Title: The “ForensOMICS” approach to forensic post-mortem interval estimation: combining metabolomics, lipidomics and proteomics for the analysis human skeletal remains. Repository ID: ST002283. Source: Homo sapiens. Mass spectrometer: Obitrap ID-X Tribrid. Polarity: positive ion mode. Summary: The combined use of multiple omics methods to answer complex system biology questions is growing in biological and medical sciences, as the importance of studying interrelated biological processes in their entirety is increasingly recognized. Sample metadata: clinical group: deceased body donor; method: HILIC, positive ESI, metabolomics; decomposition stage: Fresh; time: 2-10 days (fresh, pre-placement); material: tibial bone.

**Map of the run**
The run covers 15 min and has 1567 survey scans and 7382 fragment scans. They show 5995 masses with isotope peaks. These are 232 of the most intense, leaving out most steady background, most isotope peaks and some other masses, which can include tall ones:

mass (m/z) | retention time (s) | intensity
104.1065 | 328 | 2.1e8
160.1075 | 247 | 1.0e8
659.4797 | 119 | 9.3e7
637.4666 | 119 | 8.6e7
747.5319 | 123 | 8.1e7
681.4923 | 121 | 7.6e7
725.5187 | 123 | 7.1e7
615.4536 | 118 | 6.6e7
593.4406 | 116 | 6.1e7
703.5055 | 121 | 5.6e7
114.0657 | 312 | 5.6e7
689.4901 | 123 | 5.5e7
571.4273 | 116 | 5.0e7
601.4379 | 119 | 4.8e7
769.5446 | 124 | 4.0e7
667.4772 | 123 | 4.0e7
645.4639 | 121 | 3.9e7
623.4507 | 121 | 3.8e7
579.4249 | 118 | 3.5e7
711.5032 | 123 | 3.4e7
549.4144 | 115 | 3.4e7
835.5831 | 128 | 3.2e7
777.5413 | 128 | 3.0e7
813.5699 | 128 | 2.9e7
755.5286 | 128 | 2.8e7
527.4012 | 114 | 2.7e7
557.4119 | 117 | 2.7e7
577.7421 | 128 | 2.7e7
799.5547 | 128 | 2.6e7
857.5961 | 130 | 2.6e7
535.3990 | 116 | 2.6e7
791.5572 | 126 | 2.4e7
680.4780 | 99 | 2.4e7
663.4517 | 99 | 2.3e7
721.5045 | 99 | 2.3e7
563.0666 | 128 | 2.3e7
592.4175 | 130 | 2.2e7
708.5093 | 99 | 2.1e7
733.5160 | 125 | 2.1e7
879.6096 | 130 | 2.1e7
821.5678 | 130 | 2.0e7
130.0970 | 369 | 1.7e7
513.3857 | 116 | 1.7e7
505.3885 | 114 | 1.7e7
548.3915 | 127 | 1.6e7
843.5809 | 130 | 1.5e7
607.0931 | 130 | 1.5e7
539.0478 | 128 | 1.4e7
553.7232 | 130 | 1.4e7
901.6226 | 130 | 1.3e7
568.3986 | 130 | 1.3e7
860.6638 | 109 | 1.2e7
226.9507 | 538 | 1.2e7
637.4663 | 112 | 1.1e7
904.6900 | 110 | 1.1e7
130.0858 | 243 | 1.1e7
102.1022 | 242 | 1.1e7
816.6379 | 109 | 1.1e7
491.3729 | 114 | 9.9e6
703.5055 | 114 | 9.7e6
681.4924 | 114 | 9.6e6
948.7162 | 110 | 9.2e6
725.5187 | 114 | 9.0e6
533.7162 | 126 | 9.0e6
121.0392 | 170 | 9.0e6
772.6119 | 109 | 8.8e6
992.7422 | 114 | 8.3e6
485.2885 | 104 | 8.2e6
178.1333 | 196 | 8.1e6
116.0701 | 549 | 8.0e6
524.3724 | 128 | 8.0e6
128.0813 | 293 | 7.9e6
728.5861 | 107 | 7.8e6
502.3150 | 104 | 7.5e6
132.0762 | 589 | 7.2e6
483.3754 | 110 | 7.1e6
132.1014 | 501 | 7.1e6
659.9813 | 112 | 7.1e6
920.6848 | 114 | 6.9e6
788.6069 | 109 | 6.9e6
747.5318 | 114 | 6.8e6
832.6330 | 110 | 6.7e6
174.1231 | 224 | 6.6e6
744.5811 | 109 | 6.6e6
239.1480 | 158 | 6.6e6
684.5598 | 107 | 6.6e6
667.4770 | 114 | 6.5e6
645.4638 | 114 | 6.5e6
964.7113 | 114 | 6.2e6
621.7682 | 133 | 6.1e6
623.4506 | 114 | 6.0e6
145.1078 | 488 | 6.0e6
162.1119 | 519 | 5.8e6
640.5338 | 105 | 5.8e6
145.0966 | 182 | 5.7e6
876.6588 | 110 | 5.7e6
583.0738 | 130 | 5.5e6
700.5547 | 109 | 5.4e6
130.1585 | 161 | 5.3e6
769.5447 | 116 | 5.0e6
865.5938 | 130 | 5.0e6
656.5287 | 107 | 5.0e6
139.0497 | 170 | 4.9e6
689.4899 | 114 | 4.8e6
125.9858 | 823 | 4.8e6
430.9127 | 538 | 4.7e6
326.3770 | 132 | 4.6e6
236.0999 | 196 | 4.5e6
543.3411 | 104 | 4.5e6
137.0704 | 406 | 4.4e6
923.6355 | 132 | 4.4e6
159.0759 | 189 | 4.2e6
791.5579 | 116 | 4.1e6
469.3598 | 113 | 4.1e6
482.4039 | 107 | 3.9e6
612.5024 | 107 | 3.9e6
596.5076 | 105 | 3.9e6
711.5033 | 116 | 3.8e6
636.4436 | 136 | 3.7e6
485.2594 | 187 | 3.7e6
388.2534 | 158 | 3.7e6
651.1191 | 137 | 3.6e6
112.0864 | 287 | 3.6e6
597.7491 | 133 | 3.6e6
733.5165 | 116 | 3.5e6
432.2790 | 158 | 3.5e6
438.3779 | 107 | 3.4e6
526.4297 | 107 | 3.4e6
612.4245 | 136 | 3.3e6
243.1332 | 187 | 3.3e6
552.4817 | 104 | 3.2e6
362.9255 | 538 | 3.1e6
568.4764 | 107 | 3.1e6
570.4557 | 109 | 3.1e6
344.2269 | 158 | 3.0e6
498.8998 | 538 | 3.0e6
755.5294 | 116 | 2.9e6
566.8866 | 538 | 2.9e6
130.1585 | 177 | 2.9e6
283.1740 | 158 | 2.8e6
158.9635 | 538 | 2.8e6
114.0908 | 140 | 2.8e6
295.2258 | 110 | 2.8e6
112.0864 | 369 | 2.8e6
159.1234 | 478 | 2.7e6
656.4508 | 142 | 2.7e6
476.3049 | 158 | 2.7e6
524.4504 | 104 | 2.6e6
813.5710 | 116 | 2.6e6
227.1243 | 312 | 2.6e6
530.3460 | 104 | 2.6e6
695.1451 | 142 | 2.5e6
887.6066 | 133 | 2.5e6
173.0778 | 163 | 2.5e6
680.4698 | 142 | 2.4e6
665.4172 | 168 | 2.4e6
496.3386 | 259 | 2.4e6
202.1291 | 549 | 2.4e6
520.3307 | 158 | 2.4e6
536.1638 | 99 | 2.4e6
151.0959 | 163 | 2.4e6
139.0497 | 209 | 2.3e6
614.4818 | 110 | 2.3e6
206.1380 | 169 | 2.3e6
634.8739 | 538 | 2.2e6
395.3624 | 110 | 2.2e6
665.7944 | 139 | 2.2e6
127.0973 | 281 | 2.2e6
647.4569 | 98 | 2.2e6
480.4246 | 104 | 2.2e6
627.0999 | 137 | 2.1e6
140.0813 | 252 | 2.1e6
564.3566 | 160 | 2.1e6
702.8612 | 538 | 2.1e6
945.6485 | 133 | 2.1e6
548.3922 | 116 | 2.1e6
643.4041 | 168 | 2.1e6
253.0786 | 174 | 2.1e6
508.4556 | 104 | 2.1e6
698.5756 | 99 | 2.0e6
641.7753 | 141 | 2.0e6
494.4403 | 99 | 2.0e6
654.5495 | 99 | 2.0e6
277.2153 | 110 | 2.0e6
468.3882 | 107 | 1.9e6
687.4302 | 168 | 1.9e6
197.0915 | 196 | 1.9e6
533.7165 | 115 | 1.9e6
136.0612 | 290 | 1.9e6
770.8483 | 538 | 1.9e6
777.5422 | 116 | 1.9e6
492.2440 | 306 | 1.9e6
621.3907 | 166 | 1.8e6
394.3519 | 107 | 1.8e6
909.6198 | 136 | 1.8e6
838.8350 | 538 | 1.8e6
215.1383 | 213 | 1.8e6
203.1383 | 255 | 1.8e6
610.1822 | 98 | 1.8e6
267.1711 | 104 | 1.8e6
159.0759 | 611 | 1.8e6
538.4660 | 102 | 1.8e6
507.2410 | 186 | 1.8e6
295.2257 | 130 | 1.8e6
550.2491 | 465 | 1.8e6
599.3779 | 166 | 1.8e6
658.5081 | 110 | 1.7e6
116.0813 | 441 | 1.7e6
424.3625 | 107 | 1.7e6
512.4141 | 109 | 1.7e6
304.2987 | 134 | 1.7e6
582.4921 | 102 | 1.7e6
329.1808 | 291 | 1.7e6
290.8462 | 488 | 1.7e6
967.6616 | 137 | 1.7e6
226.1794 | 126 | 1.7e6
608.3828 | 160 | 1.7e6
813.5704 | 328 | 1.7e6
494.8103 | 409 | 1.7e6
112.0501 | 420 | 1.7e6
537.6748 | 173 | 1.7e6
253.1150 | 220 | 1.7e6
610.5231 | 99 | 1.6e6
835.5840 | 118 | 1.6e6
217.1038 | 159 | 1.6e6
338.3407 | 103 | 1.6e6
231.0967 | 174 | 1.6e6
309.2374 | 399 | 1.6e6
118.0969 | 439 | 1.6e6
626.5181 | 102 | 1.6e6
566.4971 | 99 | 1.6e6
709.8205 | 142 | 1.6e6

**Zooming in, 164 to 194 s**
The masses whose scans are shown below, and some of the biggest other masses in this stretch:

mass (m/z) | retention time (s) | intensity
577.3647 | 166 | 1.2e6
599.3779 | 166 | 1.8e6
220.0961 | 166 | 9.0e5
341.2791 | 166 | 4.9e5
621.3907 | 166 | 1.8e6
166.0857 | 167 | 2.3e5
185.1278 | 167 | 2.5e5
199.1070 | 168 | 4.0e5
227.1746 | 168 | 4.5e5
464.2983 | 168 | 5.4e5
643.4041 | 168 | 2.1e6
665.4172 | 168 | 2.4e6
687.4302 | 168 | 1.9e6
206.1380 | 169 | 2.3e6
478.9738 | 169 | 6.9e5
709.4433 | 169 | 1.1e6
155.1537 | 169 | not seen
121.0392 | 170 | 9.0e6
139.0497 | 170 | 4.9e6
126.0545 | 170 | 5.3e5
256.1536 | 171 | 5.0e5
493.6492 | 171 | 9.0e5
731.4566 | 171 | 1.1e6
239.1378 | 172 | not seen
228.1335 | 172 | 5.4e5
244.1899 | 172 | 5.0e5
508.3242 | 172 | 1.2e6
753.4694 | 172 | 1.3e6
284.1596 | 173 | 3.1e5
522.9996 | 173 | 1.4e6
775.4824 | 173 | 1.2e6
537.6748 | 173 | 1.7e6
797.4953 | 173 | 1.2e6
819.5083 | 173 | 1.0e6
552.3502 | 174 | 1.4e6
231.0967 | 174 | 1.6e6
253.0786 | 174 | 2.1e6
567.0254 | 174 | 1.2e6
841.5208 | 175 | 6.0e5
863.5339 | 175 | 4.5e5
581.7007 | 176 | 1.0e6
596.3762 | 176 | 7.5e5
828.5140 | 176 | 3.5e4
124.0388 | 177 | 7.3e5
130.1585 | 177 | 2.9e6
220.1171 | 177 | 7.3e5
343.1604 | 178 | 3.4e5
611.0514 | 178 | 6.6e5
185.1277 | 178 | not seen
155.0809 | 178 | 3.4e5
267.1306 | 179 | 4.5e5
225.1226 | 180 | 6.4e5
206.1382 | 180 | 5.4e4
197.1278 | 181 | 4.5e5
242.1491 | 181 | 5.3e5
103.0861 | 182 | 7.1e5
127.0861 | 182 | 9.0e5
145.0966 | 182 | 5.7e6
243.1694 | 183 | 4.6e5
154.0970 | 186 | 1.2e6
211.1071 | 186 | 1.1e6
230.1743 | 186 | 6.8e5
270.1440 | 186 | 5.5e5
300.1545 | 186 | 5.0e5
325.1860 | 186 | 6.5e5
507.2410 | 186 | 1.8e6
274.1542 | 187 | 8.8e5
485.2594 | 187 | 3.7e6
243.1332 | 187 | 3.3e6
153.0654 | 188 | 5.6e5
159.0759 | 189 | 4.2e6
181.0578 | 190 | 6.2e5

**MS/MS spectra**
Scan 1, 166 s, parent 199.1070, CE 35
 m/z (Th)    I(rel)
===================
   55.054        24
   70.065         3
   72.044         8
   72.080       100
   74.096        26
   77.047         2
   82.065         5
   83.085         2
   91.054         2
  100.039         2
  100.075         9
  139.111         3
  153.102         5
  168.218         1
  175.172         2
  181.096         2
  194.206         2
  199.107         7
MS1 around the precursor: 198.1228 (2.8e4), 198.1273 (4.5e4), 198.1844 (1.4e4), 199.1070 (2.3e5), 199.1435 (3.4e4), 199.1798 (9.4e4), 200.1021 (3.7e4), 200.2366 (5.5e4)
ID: Ion formula C9H15N2O3+; adduct and structure open. Confidence 1.00.

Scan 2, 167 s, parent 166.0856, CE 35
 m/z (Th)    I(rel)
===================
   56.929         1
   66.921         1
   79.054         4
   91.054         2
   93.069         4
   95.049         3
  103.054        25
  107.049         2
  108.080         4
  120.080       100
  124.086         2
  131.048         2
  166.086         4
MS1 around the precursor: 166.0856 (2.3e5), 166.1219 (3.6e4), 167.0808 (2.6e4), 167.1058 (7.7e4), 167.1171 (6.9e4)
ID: Level 2: Phenylalanine | C9H11NO2 | [M+H]+ | NC(Cc1ccccc1)C(=O)O

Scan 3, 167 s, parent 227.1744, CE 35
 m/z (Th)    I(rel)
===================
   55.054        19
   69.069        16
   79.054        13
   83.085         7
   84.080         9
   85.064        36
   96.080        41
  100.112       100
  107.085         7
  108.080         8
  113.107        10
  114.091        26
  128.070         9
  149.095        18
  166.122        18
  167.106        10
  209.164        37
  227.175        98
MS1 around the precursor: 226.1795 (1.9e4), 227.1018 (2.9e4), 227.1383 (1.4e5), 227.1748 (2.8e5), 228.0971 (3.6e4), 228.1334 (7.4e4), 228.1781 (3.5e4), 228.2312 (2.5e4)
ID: Ion formula C12H23N2O2+; adduct and structure open. Confidence 0.93.

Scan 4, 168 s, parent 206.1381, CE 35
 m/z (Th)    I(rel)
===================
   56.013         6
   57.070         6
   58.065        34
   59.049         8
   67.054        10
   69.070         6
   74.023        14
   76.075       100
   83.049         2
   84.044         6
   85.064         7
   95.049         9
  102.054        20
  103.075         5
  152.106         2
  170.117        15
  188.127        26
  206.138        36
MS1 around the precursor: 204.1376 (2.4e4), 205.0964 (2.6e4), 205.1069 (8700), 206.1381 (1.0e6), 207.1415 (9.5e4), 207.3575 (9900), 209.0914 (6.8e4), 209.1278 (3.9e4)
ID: C9H19NO4, seen as [M+H]+. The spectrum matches Dexpanthenol, CC(C)(CO)C(O)C(=O)NCCCO (MSI level 2).

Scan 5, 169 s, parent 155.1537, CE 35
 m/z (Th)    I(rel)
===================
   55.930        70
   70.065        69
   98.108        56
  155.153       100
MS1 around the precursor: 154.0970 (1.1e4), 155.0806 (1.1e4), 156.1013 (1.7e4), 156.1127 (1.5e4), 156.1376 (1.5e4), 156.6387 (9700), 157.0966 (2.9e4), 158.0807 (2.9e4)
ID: Tentative composition C9H19N2+. Confidence 0.62.

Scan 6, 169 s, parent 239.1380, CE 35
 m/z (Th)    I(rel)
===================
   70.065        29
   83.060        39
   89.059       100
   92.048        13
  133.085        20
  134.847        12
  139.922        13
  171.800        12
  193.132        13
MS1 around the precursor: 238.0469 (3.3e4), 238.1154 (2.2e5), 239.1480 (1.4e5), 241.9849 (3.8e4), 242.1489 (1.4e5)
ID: Tentative composition C12H19N2O3+. Confidence 0.83.

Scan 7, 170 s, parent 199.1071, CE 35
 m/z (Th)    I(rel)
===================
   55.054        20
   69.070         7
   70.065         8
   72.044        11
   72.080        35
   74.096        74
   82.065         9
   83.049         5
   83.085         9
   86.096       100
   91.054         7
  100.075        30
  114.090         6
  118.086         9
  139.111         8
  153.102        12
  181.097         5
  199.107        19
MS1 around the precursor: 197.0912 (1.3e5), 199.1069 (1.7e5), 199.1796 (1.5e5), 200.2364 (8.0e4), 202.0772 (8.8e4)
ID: C9H15N2O3+; most likely C9H14N2O3 as [M+H]+. No structure assigned. Confidence 0.74.

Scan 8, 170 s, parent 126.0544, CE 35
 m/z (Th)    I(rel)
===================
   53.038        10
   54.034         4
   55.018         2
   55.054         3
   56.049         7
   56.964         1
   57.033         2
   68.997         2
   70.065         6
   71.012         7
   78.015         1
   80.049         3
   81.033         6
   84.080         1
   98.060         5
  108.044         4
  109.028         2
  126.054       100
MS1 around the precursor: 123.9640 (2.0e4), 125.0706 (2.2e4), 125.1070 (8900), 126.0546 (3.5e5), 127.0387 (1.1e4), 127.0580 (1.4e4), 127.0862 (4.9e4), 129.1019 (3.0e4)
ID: Ion formula C6H8NO2+; adduct and structure open. Possibly formed in the source. Confidence 1.00.

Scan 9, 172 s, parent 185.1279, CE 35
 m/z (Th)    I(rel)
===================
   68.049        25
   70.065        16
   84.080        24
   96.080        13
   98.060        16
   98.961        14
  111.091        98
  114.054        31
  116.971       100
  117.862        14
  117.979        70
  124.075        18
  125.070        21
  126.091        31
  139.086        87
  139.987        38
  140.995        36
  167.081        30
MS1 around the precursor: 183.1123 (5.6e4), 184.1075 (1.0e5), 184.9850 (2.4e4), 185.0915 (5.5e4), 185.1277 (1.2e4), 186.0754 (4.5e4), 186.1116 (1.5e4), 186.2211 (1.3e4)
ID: C9H17N2O2+; most likely C9H16N2O2 as [M+H]+. No structure assigned. This scan alone may not settle the call. Confidence 0.76. The spectrum may be mixed.
Candidates for C9H16N2O2 [M+H]+, with the chance of each:
- 0.25 N-[3-(2-oxopyrrolidin-1-yl)propyl]acetamide, CC(=O)NCCCN1CCCC1=O
- 0.75 other

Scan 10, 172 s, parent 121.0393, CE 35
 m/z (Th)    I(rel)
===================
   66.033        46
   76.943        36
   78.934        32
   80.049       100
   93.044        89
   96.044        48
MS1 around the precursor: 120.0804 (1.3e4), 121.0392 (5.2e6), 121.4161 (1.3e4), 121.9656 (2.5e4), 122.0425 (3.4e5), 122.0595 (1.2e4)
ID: C6H5N2O+; most likely C6H4N2O as [M+H]+. No structure assigned. Some main peaks are unassigned, so the spectrum may be mixed.

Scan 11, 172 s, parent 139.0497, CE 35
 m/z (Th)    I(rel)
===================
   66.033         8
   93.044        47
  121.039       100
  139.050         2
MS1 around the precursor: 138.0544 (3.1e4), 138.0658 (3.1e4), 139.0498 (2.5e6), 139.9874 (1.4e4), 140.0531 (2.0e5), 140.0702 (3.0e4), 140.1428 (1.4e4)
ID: [M+H]+ of C6H6N2O2; probably Urocanic acid, O=C(O)C=Cc1cnc[nH]1 or a near isomer. Confidence 0.74.
Candidates for C6H6N2O2 [M+H]+, with the chance of each:
- 0.20 Urocanic acid, O=C(O)C=Cc1cnc[nH]1
- 0.80 other

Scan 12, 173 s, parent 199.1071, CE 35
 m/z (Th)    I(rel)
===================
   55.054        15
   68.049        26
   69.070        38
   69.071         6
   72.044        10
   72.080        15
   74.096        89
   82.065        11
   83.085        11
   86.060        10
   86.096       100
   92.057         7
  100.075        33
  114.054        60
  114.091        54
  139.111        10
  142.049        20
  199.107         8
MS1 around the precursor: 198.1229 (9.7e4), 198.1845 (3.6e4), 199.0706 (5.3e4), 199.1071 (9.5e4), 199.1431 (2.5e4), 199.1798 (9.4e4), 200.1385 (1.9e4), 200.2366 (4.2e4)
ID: Fragment formulas: 114.054 C5H8NO2+, 86.096 C5H12N+, 74.096 C4H12N+. C9H15N2O3+; most likely C9H14N2O3 as [M+H]+. No structure assigned. Confidence 0.84. The spectrum may be mixed.

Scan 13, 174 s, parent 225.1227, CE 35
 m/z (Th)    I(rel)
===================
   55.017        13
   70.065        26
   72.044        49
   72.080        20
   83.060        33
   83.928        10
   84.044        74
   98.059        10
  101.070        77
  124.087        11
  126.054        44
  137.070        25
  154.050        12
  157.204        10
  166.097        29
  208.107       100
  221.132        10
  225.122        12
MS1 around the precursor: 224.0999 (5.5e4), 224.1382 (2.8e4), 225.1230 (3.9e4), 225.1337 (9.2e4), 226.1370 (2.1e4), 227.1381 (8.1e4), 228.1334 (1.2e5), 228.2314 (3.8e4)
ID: Assigned ions: 126.054 C6H8NO2+, 101.070 C4H9N2O+, 84.044 C4H6NO+, 83.060 C4H7N2+, 72.044 C3H6NO+, 70.065 C4H8N+. Tentative composition C11H17N2O3+. Confidence 0.64. The spectrum may be mixed.

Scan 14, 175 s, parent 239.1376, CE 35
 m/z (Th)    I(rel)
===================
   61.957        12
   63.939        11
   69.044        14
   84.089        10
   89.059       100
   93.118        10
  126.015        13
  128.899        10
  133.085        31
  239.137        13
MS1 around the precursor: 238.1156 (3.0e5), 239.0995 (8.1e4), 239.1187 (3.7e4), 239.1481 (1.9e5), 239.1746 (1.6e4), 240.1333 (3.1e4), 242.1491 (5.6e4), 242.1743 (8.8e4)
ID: Ion formula C12H19N2O3+; adduct and structure open. This scan alone may not settle the call. Confidence 0.93.
Candidates for C12H18N2O3 [M+H]+, with the chance of each:
- 0.12 Secobarbital, C=CCC1(C(C)CCC)C(O)=NC(=O)N=C1O
- 0.88 other

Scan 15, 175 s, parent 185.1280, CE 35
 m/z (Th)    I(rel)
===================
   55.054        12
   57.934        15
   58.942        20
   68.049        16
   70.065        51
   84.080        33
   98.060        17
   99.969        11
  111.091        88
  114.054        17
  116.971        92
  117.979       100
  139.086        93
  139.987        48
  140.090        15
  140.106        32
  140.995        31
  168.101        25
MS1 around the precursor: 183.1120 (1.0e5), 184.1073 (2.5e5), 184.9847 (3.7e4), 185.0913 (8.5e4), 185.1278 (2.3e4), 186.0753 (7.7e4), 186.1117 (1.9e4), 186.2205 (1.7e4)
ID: Fragment formulas: 139.086 C7H11N2O+, 111.091 C6H11N2+. Tentative composition C9H17N2O2+. Confidence 0.65. The spectrum may be mixed.

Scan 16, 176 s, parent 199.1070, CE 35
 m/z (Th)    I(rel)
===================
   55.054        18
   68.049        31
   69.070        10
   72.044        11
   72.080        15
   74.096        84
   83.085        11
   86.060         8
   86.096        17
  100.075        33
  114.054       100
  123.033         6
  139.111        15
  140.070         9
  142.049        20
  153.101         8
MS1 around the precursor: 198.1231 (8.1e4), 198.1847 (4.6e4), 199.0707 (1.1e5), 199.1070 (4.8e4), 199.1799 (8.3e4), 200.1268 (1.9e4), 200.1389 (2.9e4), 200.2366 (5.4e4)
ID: C9H15N2O3+; most likely C9H14N2O3 as [M+H]+. No structure assigned. Confidence 0.84. Class: Carboxylic acids and derivatives. The spectrum may be mixed.

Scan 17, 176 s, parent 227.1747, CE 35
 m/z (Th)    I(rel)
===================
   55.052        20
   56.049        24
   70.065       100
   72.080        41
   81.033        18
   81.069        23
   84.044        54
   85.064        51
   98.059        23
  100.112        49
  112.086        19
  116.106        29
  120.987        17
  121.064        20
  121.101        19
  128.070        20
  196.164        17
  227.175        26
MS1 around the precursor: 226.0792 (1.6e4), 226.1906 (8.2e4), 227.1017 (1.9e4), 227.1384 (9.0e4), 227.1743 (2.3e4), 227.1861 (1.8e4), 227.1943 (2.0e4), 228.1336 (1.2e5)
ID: Fragments: 84.044 C4H6NO+, 70.065 C4H8N+. C12H23N2O2+; most likely C12H22N2O2 as [M+H]+. No structure assigned. Confidence 0.81. The spectrum may be mixed.

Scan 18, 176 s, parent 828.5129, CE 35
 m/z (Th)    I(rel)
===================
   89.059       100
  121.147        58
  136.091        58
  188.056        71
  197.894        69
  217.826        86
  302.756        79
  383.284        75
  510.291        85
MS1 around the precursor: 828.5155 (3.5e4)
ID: Tentative composition C36H78NO19+. This scan alone may not settle the call. Some main peaks are unassigned, so the spectrum may be mixed.

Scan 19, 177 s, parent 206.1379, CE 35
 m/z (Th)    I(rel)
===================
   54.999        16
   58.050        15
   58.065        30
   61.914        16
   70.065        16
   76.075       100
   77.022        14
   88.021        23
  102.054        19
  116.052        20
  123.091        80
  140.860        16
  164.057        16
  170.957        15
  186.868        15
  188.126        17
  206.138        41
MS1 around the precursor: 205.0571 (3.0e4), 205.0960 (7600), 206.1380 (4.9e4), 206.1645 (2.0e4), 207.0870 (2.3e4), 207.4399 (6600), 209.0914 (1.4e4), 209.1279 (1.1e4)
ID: Fragments: 102.054 C4H8NO2+, 76.075 C3H10NO+, 58.065 C3H8N+. Tentatively Dexpanthenol, CC(C)(CO)C(O)C(=O)NCCCO or a related isomer (C9H19NO4, [M+H]+).

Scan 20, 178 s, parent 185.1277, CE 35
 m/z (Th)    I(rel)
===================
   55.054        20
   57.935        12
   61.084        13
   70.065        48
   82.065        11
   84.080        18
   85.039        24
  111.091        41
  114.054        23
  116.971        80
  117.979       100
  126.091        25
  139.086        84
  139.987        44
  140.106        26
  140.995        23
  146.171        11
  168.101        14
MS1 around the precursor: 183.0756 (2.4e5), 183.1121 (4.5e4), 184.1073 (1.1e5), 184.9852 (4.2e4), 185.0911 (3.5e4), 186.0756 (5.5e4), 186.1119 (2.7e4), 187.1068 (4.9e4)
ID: Tentative composition C9H17N2O2+. Confidence 0.65.

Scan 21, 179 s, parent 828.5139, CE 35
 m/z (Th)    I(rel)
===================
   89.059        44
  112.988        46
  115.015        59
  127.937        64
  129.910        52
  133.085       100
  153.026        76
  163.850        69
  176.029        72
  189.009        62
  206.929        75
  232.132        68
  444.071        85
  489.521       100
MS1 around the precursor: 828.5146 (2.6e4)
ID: Tentative composition C36H78NO19+. This scan alone may not settle the call.

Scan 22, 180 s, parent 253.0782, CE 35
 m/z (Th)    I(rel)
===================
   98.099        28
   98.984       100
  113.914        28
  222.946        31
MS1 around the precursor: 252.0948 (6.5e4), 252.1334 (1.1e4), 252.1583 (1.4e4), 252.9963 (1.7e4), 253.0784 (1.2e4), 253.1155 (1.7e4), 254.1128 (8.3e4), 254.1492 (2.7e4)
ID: C9H14N2NaO5+; most likely C9H14N2O5 as [M+Na]+. No structure assigned. Confidence 0.89. Class: Carboxylic acids and derivatives. This ion alone may not settle the call. The spectrum may be mixed.

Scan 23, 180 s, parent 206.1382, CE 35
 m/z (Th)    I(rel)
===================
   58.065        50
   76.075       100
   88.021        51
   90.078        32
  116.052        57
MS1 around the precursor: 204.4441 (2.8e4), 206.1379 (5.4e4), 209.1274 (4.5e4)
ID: Assigned ions: 76.075 C3H10NO+, 58.065 C3H8N+. Tentatively Dexpanthenol, CC(C)(CO)C(O)C(=O)NCCCO (C9H19NO4, [M+H]+). Confidence 0.68.
Candidates for C9H19NO4 [M+H]+, with the chance of each:
- 0.68 Dexpanthenol, CC(C)(CO)C(O)C(=O)NCCCO
- 0.06 2,4-dihydroxy-N-(3-hydroxypropyl)-2,3-dimethylbutanamide, CC(CO)C(C)(O)C(=O)NCCCO
- 0.03 CC(O)CNC(=O)C(O)C(C)(C)CO (in silico)
- 0.23 other

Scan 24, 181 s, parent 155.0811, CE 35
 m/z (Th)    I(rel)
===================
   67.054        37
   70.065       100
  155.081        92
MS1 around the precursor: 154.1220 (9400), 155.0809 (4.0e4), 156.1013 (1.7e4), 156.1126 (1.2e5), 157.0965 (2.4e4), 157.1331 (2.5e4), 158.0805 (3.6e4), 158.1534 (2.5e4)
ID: C7H11N2O2+; most likely C7H10N2O2 as [M+H]+. No structure assigned. This scan alone may not settle the call. Confidence 0.73.
Candidates for C7H10N2O2 [M+H]+, with the chance of each:
- 0.10 Cyclo-prolylglycine, O=C1NCC(=O)N2CCCC12
- 0.90 other

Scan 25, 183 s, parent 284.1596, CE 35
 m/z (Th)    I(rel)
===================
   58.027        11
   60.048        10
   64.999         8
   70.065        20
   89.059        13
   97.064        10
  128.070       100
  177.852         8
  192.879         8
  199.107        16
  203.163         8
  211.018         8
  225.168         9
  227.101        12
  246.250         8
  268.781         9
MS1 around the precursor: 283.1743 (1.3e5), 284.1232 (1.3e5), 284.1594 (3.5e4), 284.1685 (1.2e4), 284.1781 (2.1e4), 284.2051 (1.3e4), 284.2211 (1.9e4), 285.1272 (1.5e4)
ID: Tentative composition C13H22N3O4+. This scan alone may not settle the call. Confidence 0.73. The spectrum may be mixed.

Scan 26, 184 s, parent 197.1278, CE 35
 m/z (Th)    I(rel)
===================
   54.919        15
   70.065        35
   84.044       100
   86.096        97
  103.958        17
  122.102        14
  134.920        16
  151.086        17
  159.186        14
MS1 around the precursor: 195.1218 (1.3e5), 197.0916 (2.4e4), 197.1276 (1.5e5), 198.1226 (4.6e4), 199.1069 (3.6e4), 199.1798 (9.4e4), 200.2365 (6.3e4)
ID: Tentatively Fasoracetam, O=C1CCC(C(=O)N2CCCCC2)N1 or a related isomer (C10H16N2O2, [M+H]+). Confidence 0.63.
Candidates, with the chance of each:
- 0.33 Fasoracetam, O=C1CCC(C(=O)N2CCCCC2)N1 as [M+H]+
- 0.14 4-amino-5-oxo-5-piperidin-1-ylpentanoic acid, NC(CCC(=O)O)C(=O)N1CCCCC1 as [M+H-H2O]+
- 0.53 other

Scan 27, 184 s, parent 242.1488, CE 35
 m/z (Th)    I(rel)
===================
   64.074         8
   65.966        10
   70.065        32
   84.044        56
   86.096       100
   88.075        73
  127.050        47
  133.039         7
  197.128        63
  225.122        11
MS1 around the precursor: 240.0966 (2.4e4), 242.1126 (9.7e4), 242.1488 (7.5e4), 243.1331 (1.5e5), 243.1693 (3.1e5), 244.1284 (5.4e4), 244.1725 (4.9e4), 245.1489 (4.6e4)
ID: Assigned product ions: 197.128 C10H17N2O2+, 88.075 C4H10NO+, 86.096 C5H12N+. Tentative composition C11H20N3O3+. Confidence 0.84. Class: Carboxylic acids and derivatives. The spectrum may be mixed.
Candidates for C11H19N3O3 [M+H]+, with the chance of each:
- 0.39 CC(C)CC1NC(=O)C(CCC(N)=O)NC1=O
- 0.61 other

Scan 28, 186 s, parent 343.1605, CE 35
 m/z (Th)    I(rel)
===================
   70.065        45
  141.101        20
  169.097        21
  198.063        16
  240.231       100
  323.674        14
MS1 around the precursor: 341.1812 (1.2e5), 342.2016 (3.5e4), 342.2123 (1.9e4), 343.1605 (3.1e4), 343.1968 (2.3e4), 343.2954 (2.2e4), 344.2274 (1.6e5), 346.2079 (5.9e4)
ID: Tentative composition C14H23N4O6+. This scan alone may not settle the call. The spectrum may be mixed.

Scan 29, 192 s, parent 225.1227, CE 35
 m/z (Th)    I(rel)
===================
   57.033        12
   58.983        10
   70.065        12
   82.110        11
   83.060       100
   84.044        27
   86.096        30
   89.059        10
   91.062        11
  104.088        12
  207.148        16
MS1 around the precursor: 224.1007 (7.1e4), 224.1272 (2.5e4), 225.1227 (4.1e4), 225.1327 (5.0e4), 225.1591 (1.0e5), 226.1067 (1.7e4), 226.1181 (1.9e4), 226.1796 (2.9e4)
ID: Peaks explained: 86.096 C5H12N+, 84.044 C4H6NO+, 83.060 C4H7N2+, 70.065 C4H8N+. Tentative composition C11H17N2O3+. Confidence 0.70. The spectrum may be mixed.

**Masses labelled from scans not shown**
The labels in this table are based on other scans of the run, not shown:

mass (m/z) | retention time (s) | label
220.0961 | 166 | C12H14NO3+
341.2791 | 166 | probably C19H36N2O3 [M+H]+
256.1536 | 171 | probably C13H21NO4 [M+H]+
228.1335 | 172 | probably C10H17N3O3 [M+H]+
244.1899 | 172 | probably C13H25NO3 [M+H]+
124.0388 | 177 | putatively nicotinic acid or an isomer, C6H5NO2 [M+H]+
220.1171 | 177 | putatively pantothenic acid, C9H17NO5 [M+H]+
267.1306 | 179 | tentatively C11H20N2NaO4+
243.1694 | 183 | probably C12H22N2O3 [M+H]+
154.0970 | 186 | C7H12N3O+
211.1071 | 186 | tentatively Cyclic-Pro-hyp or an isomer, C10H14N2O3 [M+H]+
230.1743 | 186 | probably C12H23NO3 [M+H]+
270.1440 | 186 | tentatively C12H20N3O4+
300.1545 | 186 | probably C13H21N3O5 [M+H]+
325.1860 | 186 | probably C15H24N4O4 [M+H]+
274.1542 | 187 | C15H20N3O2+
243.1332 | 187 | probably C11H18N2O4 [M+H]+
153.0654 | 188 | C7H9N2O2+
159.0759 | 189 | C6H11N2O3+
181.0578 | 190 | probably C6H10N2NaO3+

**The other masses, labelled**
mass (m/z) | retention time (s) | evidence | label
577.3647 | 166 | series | likely a PEG-type polymer or detergent, one of a series with steps of C2H4O
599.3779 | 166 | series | likely a PEG-type polymer or detergent, one of a series with steps of C2H4O
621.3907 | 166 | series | likely a PEG-type polymer or detergent, one of a series with steps of C2H4O
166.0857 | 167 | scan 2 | putatively Phenylalanine, C9H11NO2 [M+H]+
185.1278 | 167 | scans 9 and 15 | probably C9H16N2O2 [M+H]+ (the spectrum may be mixed)
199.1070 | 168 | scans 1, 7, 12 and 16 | probably C9H14N2O3 [M+H]+
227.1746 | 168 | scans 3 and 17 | probably C12H22N2O2 [M+H]+ (the spectrum may be mixed)
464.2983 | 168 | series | likely a PEG-type polymer or detergent, one of a series with steps of C2H4O
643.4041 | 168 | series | likely a PEG-type polymer or detergent, one of a series with steps of C2H4O
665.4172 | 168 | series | likely a PEG-type polymer or detergent, one of a series with steps of C2H4O
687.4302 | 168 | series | likely a PEG-type polymer or detergent, one of a series with steps of C2H4O
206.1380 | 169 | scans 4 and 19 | putatively Dexpanthenol, C9H19NO4 [M+H]+
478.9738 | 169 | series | likely a PEG-type polymer or detergent, one of a series with steps of C2H4O
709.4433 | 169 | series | likely a PEG-type polymer or detergent, one of a series with steps of C2H4O
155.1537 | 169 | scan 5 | tentatively C9H19N2+ (not in the survey scan, so doubtful)
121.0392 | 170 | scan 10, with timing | C6H5N2O+, probably an in-source fragment of the molecule that gives 139.0497 (likely Urocanic acid or an isomer)
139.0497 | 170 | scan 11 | likely Urocanic acid or an isomer, C6H6N2O2 [M+H]+
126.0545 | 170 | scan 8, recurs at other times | C6H8NO2+ (perhaps background, or a peak's tail)
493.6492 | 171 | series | likely a PEG-type polymer or detergent, one of a series with steps of C2H4O
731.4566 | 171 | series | likely a PEG-type polymer or detergent, one of a series with steps of C2H4O
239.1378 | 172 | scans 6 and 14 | tentatively C12H19N2O3+ (not in the survey scan, so doubtful)
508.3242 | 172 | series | likely a PEG-type polymer or detergent, one of a series with steps of C2H4O
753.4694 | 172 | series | likely a PEG-type polymer or detergent, one of a series with steps of C2H4O
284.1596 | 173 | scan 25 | tentatively C13H22N3O4+ (the spectrum may be mixed)
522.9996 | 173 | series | likely a PEG-type polymer or detergent, one of a series with steps of C2H4O
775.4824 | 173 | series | likely a PEG-type polymer or detergent, one of a series with steps of C2H4O
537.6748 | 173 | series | likely a PEG-type polymer or detergent, one of a series with steps of C2H4O
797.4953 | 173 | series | likely a PEG-type polymer or detergent, one of a series with steps of C2H4O
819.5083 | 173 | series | likely a PEG-type polymer or detergent, one of a series with steps of C2H4O
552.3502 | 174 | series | likely a PEG-type polymer or detergent, one of a series with steps of C2H4O
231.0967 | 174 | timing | probably [M+H]+ of the molecule that gives 253.0786 (C9H14N2O5)
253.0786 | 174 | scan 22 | probably C9H14N2O5 [M+Na]+ (the spectrum may be mixed)
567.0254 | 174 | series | likely a PEG-type polymer or detergent, one of a series with steps of C2H4O
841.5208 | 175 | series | likely a PEG-type polymer or detergent, one of a series with steps of C2H4O
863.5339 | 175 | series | likely a PEG-type polymer or detergent, one of a series with steps of C2H4O
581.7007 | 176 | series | likely a PEG-type polymer or detergent, one of a series with steps of C2H4O
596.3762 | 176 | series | likely a PEG-type polymer or detergent, one of a series with steps of C2H4O
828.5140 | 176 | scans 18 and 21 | tentatively C36H78NO19+ (the spectrum may be mixed)
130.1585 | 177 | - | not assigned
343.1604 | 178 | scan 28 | tentatively C14H23N4O6+ (the spectrum may be mixed)
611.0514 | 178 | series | likely a PEG-type polymer or detergent, one of a series with steps of C2H4O
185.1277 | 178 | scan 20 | tentatively C9H17N2O2+ (not in the survey scan, so doubtful)
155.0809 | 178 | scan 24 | probably C7H10N2O2 [M+H]+
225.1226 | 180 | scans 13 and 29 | tentatively C11H17N2O3+ (the spectrum may be mixed)
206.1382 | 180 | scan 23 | tentatively Dexpanthenol, C9H19NO4 [M+H]+
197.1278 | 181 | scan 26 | tentatively Fasoracetam or an isomer, C10H16N2O2 [M+H]+
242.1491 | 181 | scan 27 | tentatively C11H20N3O3+ (the spectrum may be mixed)
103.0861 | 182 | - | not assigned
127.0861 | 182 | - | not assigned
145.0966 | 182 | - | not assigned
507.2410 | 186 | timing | probably [2M+Na]+ of the molecule that gives 243.1332 (C11H18N2O4)
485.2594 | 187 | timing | probably [2M+H]+ of the molecule that gives 243.1332 (C11H18N2O4)

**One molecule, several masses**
- At 170 s, 2 masses probably come from one molecule, likely Urocanic acid or an isomer (C6H6N2O2): 139.0497 [M+H]+ and 121.0392 fragment.
- At 174 s, 2 masses probably come from one molecule, C9H14N2O5: 253.0786 [M+Na]+ and 231.0967 [M+H]+.
- At 187 s, 3 masses probably come from one molecule, C11H18N2O4: 243.1332 [M+H]+, 485.2594 [2M+H]+ and 507.2410 [2M+Na]+.